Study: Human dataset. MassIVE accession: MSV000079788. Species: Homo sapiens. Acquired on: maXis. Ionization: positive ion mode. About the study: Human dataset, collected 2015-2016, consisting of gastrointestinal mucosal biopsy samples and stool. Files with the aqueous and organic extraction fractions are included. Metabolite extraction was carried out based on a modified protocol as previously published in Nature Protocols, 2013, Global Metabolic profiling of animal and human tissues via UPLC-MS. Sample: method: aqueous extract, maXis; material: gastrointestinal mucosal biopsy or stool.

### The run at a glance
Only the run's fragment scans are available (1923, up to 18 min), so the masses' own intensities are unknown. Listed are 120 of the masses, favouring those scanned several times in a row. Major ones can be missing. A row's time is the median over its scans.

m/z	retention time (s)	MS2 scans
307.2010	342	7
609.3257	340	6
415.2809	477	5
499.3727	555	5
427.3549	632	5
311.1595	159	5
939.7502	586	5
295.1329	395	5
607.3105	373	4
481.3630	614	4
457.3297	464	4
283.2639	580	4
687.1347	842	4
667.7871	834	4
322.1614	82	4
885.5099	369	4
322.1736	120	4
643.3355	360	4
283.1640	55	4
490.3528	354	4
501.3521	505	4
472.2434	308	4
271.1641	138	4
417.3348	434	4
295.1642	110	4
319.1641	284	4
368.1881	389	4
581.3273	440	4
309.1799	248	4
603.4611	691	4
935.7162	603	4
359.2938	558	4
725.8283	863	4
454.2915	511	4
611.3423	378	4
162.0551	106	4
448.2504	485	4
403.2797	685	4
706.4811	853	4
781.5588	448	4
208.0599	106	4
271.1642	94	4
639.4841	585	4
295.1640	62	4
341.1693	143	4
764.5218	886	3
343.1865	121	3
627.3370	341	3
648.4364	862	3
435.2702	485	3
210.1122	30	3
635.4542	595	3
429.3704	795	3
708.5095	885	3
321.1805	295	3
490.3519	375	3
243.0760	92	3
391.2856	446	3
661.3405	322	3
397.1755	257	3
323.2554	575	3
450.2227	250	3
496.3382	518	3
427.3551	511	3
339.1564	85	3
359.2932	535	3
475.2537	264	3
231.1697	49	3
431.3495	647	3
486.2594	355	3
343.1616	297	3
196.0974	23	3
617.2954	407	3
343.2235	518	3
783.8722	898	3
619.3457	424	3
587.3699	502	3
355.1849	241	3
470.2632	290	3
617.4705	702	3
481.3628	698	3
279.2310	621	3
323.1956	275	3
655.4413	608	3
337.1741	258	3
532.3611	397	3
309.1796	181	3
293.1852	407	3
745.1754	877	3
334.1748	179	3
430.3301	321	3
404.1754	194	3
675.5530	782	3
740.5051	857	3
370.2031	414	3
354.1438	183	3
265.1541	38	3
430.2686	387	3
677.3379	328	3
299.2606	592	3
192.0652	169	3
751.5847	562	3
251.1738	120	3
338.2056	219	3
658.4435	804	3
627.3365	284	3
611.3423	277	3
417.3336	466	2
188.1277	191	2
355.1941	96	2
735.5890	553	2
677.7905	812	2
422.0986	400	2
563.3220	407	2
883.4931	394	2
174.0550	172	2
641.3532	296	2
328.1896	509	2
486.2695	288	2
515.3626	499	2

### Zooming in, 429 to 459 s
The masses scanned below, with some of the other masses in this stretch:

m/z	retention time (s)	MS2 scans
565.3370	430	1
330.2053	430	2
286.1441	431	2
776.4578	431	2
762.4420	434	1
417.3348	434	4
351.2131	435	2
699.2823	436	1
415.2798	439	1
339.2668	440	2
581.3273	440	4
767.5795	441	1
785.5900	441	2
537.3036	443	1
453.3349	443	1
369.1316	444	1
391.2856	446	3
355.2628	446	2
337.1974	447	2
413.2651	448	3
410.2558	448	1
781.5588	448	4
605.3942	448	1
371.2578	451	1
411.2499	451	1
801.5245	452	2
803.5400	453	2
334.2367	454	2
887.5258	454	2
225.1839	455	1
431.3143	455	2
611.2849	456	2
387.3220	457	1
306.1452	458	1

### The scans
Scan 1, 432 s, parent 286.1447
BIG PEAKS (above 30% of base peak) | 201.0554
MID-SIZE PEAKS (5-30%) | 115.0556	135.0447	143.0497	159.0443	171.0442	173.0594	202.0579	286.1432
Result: Neutral formula C17H19NO3 ([M+H]+); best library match Piperine, SMILES O=C(C=CC=Cc1ccc2c(c1)OCO2)N1CCCCC1.
Assigned peaks: m/z 135.0447 C8H7O2+ loss of C9H13NO; m/z 143.0497 C10H7O+ loss of C7H13NO2; m/z 159.0443 C10H7O2+ loss of C7H13NO; m/z 171.0442 C11H7O2+ loss of C6H13NO; m/z 173.0594 C11H9O2+ loss of C6H11NO; m/z 201.0554 C12H9O3+ loss of C5H11N; m/z 286.1432 precursor

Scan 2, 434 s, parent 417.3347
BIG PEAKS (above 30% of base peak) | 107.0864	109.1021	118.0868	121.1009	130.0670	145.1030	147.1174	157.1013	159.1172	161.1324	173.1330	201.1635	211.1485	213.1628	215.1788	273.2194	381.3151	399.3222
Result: Likely 5beta-cholestane-3alpha,7alpha,12alpha,24,26-pentol, CC(CO)C(O)CCC(C)C1CCC2C3C(O)CC4CC(O)CCC4(C)C3CC(O)C12C or a close isomer (C27H48O5, [M+H-2H2O]+). Confidence 0.71. Likely class: Steroids and steroid derivatives.
Assigned peaks: m/z 107.0864 C8H11+; m/z 109.1021 C8H13+; m/z 121.1009 C9H13+; m/z 147.1174 C11H15+; m/z 157.1013 C12H13+; m/z 159.1172 C12H15+; m/z 161.1324 C12H17+; m/z 173.1330 C13H17+; m/z 201.1635 C15H21+; m/z 211.1485 C16H19+; m/z 213.1628 C16H21+; m/z 215.1788 C16H23+; m/z 273.2194 C19H29O+ loss of C8H16O2; m/z 381.3151 C27H41O+ loss of 2 H2O

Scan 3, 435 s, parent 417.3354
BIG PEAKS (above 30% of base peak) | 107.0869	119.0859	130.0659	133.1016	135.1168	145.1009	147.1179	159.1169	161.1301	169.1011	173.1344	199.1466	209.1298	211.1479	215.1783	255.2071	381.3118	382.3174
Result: Ion formula C27H45O3+; adduct and structure open. This scan alone may not settle the call.

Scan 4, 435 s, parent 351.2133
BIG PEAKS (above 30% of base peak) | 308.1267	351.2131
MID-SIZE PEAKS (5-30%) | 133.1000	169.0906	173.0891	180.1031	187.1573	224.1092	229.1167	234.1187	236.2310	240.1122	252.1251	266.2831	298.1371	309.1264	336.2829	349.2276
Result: Tentative composition C18H32NaO5+. This spectrum alone may not be enough to confirm it. Some main peaks are unassigned, so the spectrum may be mixed.

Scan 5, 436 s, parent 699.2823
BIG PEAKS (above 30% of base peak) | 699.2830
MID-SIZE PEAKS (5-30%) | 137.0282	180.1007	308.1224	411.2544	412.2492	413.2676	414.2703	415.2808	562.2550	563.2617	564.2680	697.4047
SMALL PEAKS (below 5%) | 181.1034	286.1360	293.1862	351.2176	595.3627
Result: No confident formula. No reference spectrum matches.

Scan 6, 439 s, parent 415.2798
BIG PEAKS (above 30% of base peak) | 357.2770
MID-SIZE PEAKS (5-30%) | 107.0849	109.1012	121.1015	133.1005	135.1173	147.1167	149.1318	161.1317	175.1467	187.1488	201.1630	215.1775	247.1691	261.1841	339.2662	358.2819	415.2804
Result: Ion formula C24H40NaO4+; adduct and structure open. Confidence 1.00. Likely class: Steroids and steroid derivatives.
Assigned peaks: m/z 107.0849 C8H11+; m/z 109.1012 C8H13+; m/z 121.1015 C9H13+; m/z 133.1005 C10H13+; m/z 135.1173 C10H15+; m/z 147.1167 C11H15+; m/z 149.1318 C11H17+; m/z 161.1317 C12H17+; m/z 187.1488 C14H19+; m/z 201.1630 C15H21+; m/z 247.1691 C16H23O2+ loss of C8H17NaO2; m/z 261.1841 C17H25O2+ loss of C7H15NaO2; m/z 415.2804 precursor

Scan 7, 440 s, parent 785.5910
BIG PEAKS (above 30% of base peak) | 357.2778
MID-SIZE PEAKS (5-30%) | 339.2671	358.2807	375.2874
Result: Ion formula C48H81O8+; adduct and structure open. Confidence 1.00. Likely class: Steroids and steroid derivatives.
Assigned peaks: m/z 339.2671 C24H35O+; m/z 357.2778 C24H37O2+; m/z 375.2874 C24H39O3+

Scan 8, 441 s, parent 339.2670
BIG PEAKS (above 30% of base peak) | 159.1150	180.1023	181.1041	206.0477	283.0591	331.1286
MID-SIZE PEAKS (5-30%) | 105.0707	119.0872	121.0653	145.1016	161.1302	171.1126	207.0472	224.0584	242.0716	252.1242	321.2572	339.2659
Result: Precursor loses H2O to 321.2572. Fragments with one fitting formula: 145.1016 C11H13+, 121.0653 C8H9O+, 105.0707 C8H9+. No confident formula. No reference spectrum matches.

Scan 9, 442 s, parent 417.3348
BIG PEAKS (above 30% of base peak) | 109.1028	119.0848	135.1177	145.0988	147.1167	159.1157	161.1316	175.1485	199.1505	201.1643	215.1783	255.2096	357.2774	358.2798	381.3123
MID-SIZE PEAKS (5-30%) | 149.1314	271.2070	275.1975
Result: Ion formula C27H45O3+; adduct and structure open. Confidence 1.00. Likely class: Steroids and steroid derivatives.
Assigned peaks: m/z 119.0848 C9H11+; m/z 135.1177 C10H15+; m/z 147.1167 C11H15+; m/z 149.1314 C11H17+; m/z 159.1157 C12H15+; m/z 161.1316 C12H17+; m/z 175.1485 C13H19+; m/z 201.1643 C15H21+; m/z 215.1783 C16H23+; m/z 255.2096 C19H27+ loss of C8H18O3; m/z 271.2070 C19H27O+ loss of C8H18O2; m/z 357.2774 C24H37O2+ loss of C3H8O; m/z 381.3123 C27H41O+ loss of 2 H2O

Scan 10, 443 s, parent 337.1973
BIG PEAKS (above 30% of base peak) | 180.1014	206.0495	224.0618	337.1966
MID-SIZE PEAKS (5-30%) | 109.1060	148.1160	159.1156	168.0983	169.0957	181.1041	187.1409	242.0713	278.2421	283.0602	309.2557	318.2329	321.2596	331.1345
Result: No confident formula. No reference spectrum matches.

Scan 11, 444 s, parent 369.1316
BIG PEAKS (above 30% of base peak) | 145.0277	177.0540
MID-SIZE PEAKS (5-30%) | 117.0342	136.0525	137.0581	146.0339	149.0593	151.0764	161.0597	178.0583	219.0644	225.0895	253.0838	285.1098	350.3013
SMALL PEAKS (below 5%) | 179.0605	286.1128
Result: Level 3: C21H20O6 | [M+H]+ | curcumin or isomer | C(=O)(C=Cc1ccc(O)c(OC)c1)CC(=O)C=Cc1ccc(O)c(OC)c1 The isomer COc1cc(C=CC(=O)C=C(O)C=Cc2ccc(O)c(OC)c2)ccc1O fits about as well.
Assigned peaks: m/z 117.0342 C8H5O+; m/z 145.0277 C9H5O2+; m/z 149.0593 C9H9O2+; m/z 161.0597 C10H9O2+; m/z 177.0540 C10H9O3+ loss of C11H12O3; m/z 219.0644 C12H11O4+ loss of C9H10O2; m/z 225.0895 C15H13O2+ loss of C6H8O4

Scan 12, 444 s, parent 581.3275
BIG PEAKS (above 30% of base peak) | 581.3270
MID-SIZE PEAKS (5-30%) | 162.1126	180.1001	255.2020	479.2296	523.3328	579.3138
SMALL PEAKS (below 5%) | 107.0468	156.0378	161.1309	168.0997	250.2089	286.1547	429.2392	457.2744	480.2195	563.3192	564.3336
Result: Precursor loses H2O to 563.3192. No confident formula. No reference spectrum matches.

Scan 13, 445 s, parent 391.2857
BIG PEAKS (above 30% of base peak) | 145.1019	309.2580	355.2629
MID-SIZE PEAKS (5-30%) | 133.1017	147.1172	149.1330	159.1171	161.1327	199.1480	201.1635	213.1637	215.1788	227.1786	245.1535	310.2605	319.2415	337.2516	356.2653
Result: [M+H]+ of 12-Ketolithocholic acid (C24H38O4); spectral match. CC(CCC(=O)O)C1CCC2C3CCC4CC(O)CCC4(C)C3CC(=O)C12C. (Steroids and steroid derivatives).
Assigned peaks: m/z 133.1017 C10H13+; m/z 145.1019 C11H13+; m/z 147.1172 C11H15+; m/z 149.1330 C11H17+; m/z 159.1171 C12H15+; m/z 161.1327 C12H17+; m/z 199.1480 C15H19+ loss of C9H20O4; m/z 201.1635 C15H21+ loss of C9H18O4; m/z 213.1637 C16H21+ loss of C8H18O4; m/z 215.1788 C16H23+ loss of C8H16O4; m/z 227.1786 C17H23+ loss of C7H16O4; m/z 245.1535 C16H21O2+ loss of C8H18O2; m/z 309.2580 C23H33+; m/z 319.2415 C24H31+; m/z 337.2516 C24H33O+ loss of 3 H2O; m/z 355.2629 C24H35O2+ loss of 2 H2O

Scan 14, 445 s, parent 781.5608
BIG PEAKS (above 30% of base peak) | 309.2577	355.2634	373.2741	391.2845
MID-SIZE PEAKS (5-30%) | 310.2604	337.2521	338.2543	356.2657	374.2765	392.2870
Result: Appears at about the same time as scan 13, and the two masses fit one molecule, C24H38O4, as [M+H]+ there and [2M+H]+ here. The ion is then C48H77O8+.
Assigned peaks: m/z 309.2577 C23H33+; m/z 337.2521 C24H33O+; m/z 355.2634 C24H35O2+; m/z 373.2741 C24H37O3+; m/z 391.2845 C24H39O4+

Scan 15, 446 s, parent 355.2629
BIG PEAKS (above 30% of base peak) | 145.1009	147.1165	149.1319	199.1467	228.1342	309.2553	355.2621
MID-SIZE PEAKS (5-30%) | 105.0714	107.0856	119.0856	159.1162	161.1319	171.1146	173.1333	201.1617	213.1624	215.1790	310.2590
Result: Elutes with scan 13, and the two masses fit one molecule, C24H38O4, as [M+H]+ there and [M+H-2H2O]+ here. That would make the ion C24H35O2+.
Assigned peaks: m/z 107.0856 C8H11+; m/z 119.0856 C9H11+; m/z 145.1009 C11H13+; m/z 147.1165 C11H15+; m/z 149.1319 C11H17+; m/z 159.1162 C12H15+ loss of C12H20O2; m/z 161.1319 C12H17+ loss of C12H18O2; m/z 173.1333 C13H17+ loss of C11H18O2; m/z 199.1467 C15H19+ loss of C9H16O2; m/z 213.1624 C16H21+ loss of C8H14O2; m/z 215.1790 C16H23+ loss of C8H12O2; m/z 309.2553 C23H33+ loss of CH2O2; m/z 355.2621 precursor

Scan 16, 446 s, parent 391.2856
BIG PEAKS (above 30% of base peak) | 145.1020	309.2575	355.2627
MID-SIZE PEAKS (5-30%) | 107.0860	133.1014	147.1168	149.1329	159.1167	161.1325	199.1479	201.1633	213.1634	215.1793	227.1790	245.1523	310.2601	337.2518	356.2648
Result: Level 2: 12-Ketolithocholic acid | C24H38O4 | [M+H]+ | CC(CCC(=O)O)C1CCC2C3CCC4CC(O)CCC4(C)C3CC(=O)C12C. Class: Steroids and steroid derivatives.
Assigned peaks: m/z 107.0860 C8H11+; m/z 133.1014 C10H13+; m/z 145.1020 C11H13+; m/z 147.1168 C11H15+; m/z 149.1329 C11H17+; m/z 159.1167 C12H15+; m/z 161.1325 C12H17+; m/z 199.1479 C15H19+ loss of C9H20O4; m/z 201.1633 C15H21+ loss of C9H18O4; m/z 213.1634 C16H21+ loss of C8H18O4; m/z 215.1793 C16H23+ loss of C8H16O4; m/z 227.1790 C17H23+ loss of C7H16O4; m/z 245.1523 C16H21O2+ loss of C8H18O2; m/z 309.2575 C23H33+; m/z 337.2518 C24H33O+ loss of 3 H2O; m/z 355.2627 C24H35O2+ loss of 2 H2O

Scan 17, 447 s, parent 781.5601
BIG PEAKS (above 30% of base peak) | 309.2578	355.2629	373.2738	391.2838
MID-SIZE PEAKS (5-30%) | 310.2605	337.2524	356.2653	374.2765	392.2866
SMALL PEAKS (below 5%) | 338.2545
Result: Elutes with scan 13, and the two masses fit one molecule, C24H38O4, as [M+H]+ there and [2M+H]+ here. That would make the ion C48H77O8+.
Assigned peaks: m/z 309.2578 C23H33+; m/z 337.2524 C24H33O+; m/z 355.2629 C24H35O2+; m/z 373.2738 C24H37O3+; m/z 391.2838 C24H39O4+

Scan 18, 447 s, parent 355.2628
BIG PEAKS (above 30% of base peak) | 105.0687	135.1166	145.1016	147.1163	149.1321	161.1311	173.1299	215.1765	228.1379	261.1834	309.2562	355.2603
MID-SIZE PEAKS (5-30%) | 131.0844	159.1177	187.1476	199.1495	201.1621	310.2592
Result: Elutes with scan 13, and the two masses fit one molecule, C24H38O4, as [M+H]+ there and [M+H-2H2O]+ here. The ion is then C24H35O2+.
Assigned peaks: m/z 131.0844 C10H11+; m/z 135.1166 C10H15+; m/z 145.1016 C11H13+; m/z 147.1163 C11H15+; m/z 149.1321 C11H17+; m/z 159.1177 C12H15+ loss of C12H20O2; m/z 187.1476 C14H19+ loss of C10H16O2; m/z 261.1834 C17H25O2+ loss of C7H10; m/z 309.2562 C23H33+ loss of CH2O2; m/z 355.2603 precursor

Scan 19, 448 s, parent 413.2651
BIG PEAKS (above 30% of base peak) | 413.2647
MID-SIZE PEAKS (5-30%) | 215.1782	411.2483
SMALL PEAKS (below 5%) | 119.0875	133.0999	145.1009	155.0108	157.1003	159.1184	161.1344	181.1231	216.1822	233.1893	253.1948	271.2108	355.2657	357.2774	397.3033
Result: Comes out with scan 13, and together they fit one molecule, C24H38O4, as [M+H]+ there and [M+Na]+ here. So this ion is probably C24H38NaO4+.
Assigned peaks: m/z 145.1009 C11H13+; m/z 157.1003 C12H13+; m/z 181.1231 C11H17O2+; m/z 233.1893 C16H25O+ loss of C8H13NaO3; m/z 253.1948 C19H25+; m/z 413.2647 precursor
Candidates for C24H38O4 [M+Na]+, with the chance of each: Apocholic acid, CC(CCC(=O)O)C1CCC2=C3CCC4CC(O)CCC4(C)C3CC(O)C21C, p=25%; not listed, p=75%

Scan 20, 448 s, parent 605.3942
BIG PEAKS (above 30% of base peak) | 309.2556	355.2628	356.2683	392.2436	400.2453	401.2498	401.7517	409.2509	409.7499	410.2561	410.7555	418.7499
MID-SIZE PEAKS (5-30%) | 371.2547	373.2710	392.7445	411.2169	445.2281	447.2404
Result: No confident formula. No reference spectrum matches.

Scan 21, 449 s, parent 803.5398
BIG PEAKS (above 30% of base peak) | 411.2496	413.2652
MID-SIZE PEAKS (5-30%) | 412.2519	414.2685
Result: Ion formula C48H76NaO8+; adduct and structure open. Confidence 1.00. Likely class: Steroids and steroid derivatives.
Assigned peaks: m/z 411.2496 C24H36NaO4+; m/z 413.2652 C24H38NaO4+

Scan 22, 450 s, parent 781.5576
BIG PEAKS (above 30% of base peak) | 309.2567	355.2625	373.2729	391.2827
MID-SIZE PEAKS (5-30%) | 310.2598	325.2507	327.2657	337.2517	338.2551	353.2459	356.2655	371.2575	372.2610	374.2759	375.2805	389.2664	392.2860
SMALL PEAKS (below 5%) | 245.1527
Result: Comes out with scan 13, and the two masses fit one molecule, C24H38O4, as [M+H]+ there and [2M+H]+ here. The ion is then C48H77O8+.
Assigned peaks: m/z 245.1527 C16H21O2+; m/z 309.2567 C23H33+; m/z 325.2507 C23H33O+; m/z 337.2517 C24H33O+; m/z 353.2459 C24H33O2+; m/z 355.2625 C24H35O2+; m/z 371.2575 C24H35O3+; m/z 373.2729 C24H37O3+; m/z 389.2664 C24H37O4+; m/z 391.2827 C24H39O4+

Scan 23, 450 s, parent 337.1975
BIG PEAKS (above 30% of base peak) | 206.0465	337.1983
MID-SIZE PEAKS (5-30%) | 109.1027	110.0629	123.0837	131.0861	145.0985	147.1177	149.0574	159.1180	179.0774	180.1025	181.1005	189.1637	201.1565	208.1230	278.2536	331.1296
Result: Fragments with one fitting formula: 147.1177 C11H15+, 131.0861 C10H11+. No confident formula. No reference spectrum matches.

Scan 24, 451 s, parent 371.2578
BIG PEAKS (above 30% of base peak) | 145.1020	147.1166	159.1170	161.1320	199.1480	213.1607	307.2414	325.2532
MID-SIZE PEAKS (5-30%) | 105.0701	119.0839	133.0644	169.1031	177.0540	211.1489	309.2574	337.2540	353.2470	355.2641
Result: Ion formula C24H35O3+; adduct and structure open. Confidence 1.00. Likely class: Steroids and steroid derivatives.
Assigned peaks: m/z 105.0701 C8H9+; m/z 133.0644 C9H9O+; m/z 145.1020 C11H13+; m/z 147.1166 C11H15+; m/z 159.1170 C12H15+; m/z 161.1320 C12H17+; m/z 177.0540 C10H9O3+ loss of C14H26; m/z 199.1480 C15H19+ loss of C9H16O3; m/z 211.1489 C16H19+ loss of C8H16O3; m/z 307.2414 C23H31+ loss of CH2O2 + H2O; m/z 309.2574 C23H33+ loss of CH2O3; m/z 325.2532 C23H33O+ loss of CH2O2; m/z 353.2470 C24H33O2+ loss of H2O

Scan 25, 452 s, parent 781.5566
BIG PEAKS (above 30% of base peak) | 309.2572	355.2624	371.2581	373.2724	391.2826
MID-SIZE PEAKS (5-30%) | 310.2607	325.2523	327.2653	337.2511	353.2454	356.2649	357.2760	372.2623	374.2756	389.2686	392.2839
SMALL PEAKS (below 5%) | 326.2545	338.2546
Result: Elutes with scan 13, and together they fit one molecule, C24H38O4, as [M+H]+ there and [2M+H]+ here. The ion is then C48H77O8+.
Assigned peaks: m/z 309.2572 C23H33+; m/z 325.2523 C23H33O+; m/z 337.2511 C24H33O+; m/z 353.2454 C24H33O2+; m/z 355.2624 C24H35O2+; m/z 371.2581 C24H35O3+; m/z 373.2724 C24H37O3+; m/z 389.2686 C24H37O4+; m/z 391.2826 C24H39O4+

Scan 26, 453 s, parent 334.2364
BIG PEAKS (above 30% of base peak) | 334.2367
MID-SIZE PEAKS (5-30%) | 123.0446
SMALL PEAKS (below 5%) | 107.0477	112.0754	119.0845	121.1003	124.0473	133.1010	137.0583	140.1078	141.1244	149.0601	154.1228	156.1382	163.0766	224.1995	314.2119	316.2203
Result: Ion C20H32NO3+, likely [M+H]+ of C20H31NO3; structure open. Confidence 0.93.
Assigned peaks: m/z 112.0754 C6H10NO+; m/z 119.0845 C9H11+; m/z 121.1003 C9H13+; m/z 123.0446 C7H7O2+; m/z 133.1010 C10H13+; m/z 140.1078 C8H14NO+ loss of C12H18O2; m/z 149.0601 C9H9O2+ loss of C11H23NO; m/z 154.1228 C9H16NO+ loss of C11H16O2; m/z 156.1382 C9H18NO+ loss of C11H14O2; m/z 224.1995 C14H26NO+ loss of C6H6O2; m/z 334.2367 precursor
Candidates for C20H31NO3 [M+H]+, with the chance of each: O=C(CCCCCCCCc1ccc(O)c(O)c1)N1CCCCC1 (in silico), p=21%; not listed, p=79%

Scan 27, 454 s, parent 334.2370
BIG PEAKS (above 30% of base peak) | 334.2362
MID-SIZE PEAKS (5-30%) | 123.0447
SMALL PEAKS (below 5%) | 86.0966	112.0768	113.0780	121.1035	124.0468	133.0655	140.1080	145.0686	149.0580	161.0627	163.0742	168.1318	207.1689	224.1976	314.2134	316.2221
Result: Ion formula C20H32NO3+; adduct and structure open. Confidence 0.95.
Assigned peaks: m/z 86.0966 C5H12N+; m/z 123.0447 C7H7O2+; m/z 133.0655 C9H9O+; m/z 163.0742 C10H11O2+ loss of C10H21NO; m/z 334.2362 precursor

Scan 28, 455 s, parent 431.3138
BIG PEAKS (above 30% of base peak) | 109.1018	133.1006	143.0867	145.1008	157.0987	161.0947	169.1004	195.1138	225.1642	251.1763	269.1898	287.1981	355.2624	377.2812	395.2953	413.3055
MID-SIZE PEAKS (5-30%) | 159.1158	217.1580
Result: Ion formula C27H43O4+; adduct and structure open. Confidence 0.99.
Assigned peaks: m/z 109.1018 C8H13+; m/z 133.1006 C10H13+; m/z 145.1008 C11H13+; m/z 159.1158 C12H15+; m/z 169.1004 C13H13+; m/z 217.1580 C15H21O+; m/z 225.1642 C17H21+; m/z 269.1898 C19H25O+ loss of C8H18O3; m/z 355.2624 C24H35O2+ loss of C3H8O2; m/z 377.2812 C27H37O+ loss of 3 H2O; m/z 395.2953 C27H39O2+ loss of 2 H2O; m/z 413.3055 C27H41O3+ loss of H2O

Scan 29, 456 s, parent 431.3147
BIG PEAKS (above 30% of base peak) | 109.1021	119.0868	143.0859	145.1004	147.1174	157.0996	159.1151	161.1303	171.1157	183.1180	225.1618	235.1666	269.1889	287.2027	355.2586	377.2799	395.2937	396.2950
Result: Ion formula C27H43O4+; adduct and structure open. This scan alone may not settle the call.

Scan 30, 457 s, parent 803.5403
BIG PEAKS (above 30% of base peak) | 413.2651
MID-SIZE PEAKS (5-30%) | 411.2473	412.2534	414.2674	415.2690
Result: Ion formula C48H76NaO8+; adduct and structure open. Confidence 1.00. Likely class: Steroids and steroid derivatives.
Assigned peaks: m/z 413.2651 C24H38NaO4+

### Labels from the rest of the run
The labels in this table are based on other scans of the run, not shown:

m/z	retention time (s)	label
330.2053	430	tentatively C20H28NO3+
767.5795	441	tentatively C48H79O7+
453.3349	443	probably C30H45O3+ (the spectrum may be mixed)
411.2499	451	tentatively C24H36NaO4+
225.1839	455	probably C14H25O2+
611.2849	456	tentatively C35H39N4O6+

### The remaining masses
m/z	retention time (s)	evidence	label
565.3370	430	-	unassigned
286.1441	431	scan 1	putatively Piperine, C17H19NO3 [M+H]+
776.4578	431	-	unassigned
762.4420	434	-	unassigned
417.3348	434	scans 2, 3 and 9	likely 5beta-cholestane-3alpha,7alpha,12alpha,24,26-pentol or an isomer, C27H48O5 [M+H-2H2O]+
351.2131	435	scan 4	tentatively C18H32NaO5+ (the spectrum may be mixed)
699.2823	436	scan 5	unassigned
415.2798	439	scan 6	C24H40NaO4+
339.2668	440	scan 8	unassigned
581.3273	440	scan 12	unassigned
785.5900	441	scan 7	C48H81O8+
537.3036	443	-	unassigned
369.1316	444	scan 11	tentatively curcumin or an isomer, C21H20O6 [M+H]+
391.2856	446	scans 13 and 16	putatively 12-Ketolithocholic acid, C24H38O4 [M+H]+
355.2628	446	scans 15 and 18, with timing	probably [M+H-2H2O]+ of the molecule that gives 391.2856 (putatively 12-Ketolithocholic acid)
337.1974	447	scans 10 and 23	unassigned
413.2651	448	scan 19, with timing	probably [M+Na]+ of the molecule that gives 391.2856 (putatively 12-Ketolithocholic acid)
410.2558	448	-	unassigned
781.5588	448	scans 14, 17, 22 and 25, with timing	probably [2M+H]+ of the molecule that gives 391.2856 (putatively 12-Ketolithocholic acid)
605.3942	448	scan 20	unassigned
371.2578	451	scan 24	C24H35O3+
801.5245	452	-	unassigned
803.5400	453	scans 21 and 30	C48H76NaO8+
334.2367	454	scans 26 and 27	probably C20H31NO3 [M+H]+
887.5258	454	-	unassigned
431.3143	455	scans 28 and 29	C27H43O4+
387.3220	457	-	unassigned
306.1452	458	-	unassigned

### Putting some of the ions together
- At 446 s, 4 masses probably come from one molecule, putatively 12-Ketolithocholic acid (C24H38O4): 391.2856 [M+H]+, 413.2651 [M+Na]+, 355.2628 [M+H-2H2O]+ and 781.5588 [2M+H]+.